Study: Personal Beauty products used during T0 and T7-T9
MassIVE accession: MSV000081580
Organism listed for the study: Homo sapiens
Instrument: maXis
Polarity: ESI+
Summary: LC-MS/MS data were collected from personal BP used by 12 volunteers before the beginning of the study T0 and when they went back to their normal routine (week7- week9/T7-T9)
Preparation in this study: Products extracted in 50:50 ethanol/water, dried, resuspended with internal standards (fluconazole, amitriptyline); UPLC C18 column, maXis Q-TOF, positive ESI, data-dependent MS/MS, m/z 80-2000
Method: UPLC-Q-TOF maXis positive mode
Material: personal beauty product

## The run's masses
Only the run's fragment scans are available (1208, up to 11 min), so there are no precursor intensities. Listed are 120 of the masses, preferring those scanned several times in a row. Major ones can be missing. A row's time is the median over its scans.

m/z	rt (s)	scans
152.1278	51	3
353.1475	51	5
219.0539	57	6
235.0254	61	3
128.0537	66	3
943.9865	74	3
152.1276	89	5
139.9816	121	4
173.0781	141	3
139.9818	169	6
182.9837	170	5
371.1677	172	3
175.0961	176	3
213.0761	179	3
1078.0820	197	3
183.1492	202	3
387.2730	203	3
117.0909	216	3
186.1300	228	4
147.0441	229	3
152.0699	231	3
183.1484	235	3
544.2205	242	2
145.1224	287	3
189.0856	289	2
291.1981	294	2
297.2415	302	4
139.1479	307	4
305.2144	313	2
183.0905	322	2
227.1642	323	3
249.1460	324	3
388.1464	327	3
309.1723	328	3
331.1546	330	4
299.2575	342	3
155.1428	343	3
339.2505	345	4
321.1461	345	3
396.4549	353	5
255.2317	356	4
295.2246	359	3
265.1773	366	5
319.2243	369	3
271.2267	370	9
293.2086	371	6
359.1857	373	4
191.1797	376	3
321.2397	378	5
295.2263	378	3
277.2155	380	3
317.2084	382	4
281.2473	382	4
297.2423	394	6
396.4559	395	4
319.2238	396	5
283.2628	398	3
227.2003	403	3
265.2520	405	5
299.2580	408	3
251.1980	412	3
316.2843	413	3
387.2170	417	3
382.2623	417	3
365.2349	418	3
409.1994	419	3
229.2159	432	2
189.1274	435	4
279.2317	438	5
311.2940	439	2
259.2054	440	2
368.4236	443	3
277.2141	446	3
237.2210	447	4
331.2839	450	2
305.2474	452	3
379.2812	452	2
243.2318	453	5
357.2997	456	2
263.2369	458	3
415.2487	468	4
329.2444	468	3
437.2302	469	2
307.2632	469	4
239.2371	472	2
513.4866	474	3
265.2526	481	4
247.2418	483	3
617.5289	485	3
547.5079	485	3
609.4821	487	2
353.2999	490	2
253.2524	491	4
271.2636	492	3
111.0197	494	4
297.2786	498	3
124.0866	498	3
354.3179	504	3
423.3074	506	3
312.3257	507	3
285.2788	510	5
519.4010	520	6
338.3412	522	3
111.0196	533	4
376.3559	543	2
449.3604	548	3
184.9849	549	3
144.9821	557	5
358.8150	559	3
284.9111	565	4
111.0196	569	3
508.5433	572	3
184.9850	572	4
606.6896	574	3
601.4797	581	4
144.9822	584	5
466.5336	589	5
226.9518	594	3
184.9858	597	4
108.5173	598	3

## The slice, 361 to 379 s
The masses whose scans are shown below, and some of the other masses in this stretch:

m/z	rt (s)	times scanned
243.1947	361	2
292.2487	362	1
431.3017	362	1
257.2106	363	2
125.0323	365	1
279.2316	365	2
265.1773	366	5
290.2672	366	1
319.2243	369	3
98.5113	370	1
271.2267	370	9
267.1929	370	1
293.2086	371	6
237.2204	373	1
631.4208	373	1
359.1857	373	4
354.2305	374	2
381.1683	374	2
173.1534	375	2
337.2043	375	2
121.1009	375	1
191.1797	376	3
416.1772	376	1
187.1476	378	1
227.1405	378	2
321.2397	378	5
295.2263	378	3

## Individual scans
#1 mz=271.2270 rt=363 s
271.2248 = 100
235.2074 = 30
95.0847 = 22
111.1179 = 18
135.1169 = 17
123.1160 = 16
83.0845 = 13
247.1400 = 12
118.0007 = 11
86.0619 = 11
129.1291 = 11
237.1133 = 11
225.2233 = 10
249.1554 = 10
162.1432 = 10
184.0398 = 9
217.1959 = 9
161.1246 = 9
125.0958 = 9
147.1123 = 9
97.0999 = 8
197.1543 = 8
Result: Ion formula probably C16H31O3+.

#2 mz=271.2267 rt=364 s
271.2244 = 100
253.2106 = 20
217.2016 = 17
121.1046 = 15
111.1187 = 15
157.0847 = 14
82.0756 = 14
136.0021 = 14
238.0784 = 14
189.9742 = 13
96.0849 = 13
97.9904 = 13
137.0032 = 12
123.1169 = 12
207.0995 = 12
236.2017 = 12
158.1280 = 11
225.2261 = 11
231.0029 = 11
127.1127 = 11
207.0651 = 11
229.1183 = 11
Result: Ion formula probably C16H31O3+. Much of the strong signal is not assigned to this ion.

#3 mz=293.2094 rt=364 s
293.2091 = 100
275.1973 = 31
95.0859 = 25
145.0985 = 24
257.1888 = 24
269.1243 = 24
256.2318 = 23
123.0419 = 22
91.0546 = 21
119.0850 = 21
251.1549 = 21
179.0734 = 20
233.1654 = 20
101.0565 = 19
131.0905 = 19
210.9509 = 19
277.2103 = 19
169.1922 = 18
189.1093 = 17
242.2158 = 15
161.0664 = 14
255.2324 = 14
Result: Ion formula probably C16H30NaO3+. This ion alone may not settle the call.

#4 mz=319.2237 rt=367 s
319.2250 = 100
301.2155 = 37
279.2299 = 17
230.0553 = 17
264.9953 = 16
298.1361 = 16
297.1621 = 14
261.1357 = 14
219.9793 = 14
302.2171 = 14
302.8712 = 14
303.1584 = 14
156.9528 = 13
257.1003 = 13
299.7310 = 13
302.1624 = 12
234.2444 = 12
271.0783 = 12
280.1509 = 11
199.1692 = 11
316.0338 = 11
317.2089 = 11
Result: Ion formula probably C18H32NaO3+. This ion alone may not settle the call.

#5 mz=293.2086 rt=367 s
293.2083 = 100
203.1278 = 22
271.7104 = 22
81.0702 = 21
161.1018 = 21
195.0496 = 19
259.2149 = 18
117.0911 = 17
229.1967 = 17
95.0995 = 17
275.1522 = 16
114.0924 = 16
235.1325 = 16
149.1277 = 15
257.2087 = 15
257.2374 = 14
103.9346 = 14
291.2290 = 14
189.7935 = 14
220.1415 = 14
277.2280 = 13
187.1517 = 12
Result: Ion formula probably C16H30NaO3+. This ion alone may not settle the call. Much of the strong signal is not assigned to this ion.

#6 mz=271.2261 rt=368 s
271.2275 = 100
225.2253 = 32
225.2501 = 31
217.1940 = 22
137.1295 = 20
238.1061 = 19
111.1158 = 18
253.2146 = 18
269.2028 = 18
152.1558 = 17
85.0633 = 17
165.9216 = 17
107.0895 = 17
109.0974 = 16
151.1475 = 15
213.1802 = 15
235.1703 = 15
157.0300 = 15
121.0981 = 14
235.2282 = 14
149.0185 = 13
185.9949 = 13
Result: Ion formula probably C16H31O3+. Much of the strong signal is not assigned to this ion.

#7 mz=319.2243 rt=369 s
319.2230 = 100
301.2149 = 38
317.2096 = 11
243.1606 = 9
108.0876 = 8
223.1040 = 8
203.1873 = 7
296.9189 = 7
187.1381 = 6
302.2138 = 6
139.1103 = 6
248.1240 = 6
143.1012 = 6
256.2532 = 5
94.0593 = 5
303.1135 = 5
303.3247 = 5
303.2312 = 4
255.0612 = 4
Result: Ion formula probably C18H32NaO3+. This ion alone may not settle the call.

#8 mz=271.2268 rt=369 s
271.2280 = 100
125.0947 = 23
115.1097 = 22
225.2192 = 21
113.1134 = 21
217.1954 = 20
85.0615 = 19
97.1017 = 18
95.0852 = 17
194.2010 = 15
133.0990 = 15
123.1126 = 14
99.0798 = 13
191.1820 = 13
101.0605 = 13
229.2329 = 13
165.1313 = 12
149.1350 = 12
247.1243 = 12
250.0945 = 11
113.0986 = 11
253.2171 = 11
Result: Ion formula probably C16H31O3+.

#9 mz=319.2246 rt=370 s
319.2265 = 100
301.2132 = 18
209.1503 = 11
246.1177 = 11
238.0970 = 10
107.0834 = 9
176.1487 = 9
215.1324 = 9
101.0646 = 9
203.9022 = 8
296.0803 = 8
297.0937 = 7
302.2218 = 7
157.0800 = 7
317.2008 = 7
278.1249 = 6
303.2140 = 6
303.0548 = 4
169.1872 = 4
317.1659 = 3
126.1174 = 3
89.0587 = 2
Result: Ion formula probably C18H32NaO3+. This ion alone may not settle the call.

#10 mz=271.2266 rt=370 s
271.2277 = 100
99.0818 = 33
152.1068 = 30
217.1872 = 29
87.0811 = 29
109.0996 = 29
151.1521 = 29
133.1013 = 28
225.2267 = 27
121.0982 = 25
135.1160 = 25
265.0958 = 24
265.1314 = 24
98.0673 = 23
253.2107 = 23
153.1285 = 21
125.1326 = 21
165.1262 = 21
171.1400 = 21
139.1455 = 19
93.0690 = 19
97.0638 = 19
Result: Ion formula probably C16H31O3+. Much of the strong signal is not assigned to this ion.

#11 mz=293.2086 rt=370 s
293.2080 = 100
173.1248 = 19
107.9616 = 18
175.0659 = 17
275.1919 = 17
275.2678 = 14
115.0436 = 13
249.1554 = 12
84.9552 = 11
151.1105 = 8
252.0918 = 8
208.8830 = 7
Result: Ion formula probably C16H30NaO3+. This ion alone may not settle the call.

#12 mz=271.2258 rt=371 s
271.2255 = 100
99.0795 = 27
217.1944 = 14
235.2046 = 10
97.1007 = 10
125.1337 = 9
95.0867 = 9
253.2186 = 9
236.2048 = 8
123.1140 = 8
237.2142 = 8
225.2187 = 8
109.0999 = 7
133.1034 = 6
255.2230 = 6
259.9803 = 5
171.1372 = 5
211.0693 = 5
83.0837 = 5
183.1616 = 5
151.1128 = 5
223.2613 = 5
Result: Ion formula probably C16H31O3+.

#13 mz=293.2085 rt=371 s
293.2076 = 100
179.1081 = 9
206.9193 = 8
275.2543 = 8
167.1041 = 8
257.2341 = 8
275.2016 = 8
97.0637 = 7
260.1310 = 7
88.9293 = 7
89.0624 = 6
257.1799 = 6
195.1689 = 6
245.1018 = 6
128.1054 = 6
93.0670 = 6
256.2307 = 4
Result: Ion formula probably C16H30NaO3+. This ion alone may not settle the call.

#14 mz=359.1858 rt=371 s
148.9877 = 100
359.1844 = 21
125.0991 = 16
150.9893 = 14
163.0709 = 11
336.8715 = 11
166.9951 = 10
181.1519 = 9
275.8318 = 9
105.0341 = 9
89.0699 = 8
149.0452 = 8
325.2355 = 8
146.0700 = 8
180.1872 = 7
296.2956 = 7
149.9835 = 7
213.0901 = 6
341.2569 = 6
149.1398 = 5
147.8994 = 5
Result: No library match. No formula scored well. Fragments with one fitting formula: 149.1398 C5H17N4O+, 89.0699 C3H9N2O+.

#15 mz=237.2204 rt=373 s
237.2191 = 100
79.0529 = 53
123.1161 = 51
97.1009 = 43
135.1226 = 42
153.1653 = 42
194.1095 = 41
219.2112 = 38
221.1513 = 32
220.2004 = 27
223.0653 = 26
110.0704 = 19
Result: Ion formula probably C16H29O+. This scan alone may not settle the call.

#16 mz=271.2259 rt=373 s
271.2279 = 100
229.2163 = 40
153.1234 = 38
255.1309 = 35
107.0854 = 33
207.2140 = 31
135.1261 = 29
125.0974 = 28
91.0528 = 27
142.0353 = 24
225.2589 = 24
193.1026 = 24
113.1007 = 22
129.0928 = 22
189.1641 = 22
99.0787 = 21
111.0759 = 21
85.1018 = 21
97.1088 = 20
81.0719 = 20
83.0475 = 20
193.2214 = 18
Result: Ion formula probably C16H31O3+. This scan alone may not settle the call. Much of the strong signal is not assigned to this ion.

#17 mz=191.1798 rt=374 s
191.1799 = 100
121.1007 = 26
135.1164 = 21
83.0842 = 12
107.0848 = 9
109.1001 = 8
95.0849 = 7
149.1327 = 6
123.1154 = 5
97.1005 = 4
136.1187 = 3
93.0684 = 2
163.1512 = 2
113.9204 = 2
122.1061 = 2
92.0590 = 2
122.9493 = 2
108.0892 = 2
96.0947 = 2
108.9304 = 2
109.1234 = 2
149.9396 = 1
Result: Ion formula C14H23+; adduct and structure open. Estimated probability 1.00.
Annotated peaks: 191.1799 C14H23+ precursor; 149.1327 C11H17+ (C3H6 lost); 135.1164 C10H15+ (C4H8 lost); 123.1154 C9H15+ (C5H8 lost); 121.1007 C9H13+ (C5H10 lost); 109.1001 C8H13+ (C6H10 lost); 107.0848 C8H11+ (C6H12 lost); 97.1005 C7H13+ (C7H10 lost); 95.0849 C7H11+ (C7H12 lost); 93.0684 C7H9+ (C7H14 lost); 83.0842 C6H11+

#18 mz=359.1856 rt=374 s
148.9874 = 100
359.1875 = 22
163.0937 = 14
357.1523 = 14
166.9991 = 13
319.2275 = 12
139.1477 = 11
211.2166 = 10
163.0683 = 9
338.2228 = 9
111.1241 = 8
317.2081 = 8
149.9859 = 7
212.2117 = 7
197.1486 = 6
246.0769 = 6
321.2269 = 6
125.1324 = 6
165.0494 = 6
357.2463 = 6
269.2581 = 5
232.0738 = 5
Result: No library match. No formula scored well. Fragments with one fitting formula: 139.1477 C10H19+, 125.1324 C9H17+.

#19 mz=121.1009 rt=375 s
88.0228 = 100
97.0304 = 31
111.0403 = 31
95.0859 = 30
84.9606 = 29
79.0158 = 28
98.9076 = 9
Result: Ion formula C9H13+; adduct and structure open. May be an in-source fragment. Much of the strong signal is not assigned to this ion.

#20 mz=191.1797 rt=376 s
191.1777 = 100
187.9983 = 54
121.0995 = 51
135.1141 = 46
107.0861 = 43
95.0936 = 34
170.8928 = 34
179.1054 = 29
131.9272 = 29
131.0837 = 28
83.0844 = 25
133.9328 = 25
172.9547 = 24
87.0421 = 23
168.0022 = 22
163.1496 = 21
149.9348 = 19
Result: Ion formula C14H23+; adduct and structure open. This scan alone may not settle the call. Much of the strong signal is not assigned to this ion.

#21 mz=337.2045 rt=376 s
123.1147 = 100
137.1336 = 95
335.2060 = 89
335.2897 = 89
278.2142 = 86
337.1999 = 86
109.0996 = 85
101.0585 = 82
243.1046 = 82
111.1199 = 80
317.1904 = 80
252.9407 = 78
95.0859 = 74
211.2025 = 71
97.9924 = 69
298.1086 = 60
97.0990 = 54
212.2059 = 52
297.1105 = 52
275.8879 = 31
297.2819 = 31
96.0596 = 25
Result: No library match. No formula scored well. Fragments with one fitting formula: 137.1336 C10H17+, 95.0859 C7H11+.

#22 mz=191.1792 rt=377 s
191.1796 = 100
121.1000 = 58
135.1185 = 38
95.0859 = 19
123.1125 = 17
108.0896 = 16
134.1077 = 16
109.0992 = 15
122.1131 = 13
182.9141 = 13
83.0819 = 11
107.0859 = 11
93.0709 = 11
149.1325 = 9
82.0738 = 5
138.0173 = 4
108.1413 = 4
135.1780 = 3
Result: Ion formula C14H23+; adduct and structure open. Estimated probability 0.93.
Annotated peaks: 191.1796 C14H23+ precursor; 149.1325 C11H17+ (C3H6 lost); 121.1000 C9H13+ (C5H10 lost); 107.0859 C8H11+ (C6H12 lost); 95.0859 C7H11+ (C7H12 lost); 93.0709 C7H9+ (C7H14 lost)

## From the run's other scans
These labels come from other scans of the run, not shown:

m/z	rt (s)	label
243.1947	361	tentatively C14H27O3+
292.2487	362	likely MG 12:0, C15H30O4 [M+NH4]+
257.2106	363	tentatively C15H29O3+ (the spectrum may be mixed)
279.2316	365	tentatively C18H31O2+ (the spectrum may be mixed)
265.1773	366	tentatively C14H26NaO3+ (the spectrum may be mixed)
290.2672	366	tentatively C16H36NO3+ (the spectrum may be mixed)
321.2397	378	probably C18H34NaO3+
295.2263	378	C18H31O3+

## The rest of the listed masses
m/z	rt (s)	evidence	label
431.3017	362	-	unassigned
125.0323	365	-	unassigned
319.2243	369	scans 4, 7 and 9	tentatively C18H32NaO3+
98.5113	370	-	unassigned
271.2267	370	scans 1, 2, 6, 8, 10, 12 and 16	tentatively C16H31O3+
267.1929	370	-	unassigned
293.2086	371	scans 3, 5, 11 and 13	tentatively C16H30NaO3+
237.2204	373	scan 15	tentatively C16H29O+
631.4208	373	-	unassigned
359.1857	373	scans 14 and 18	unassigned
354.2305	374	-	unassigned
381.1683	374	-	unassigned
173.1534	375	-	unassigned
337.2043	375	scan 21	unassigned
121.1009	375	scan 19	probably C9H13+ (the spectrum may be mixed)
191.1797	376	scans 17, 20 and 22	C14H23+
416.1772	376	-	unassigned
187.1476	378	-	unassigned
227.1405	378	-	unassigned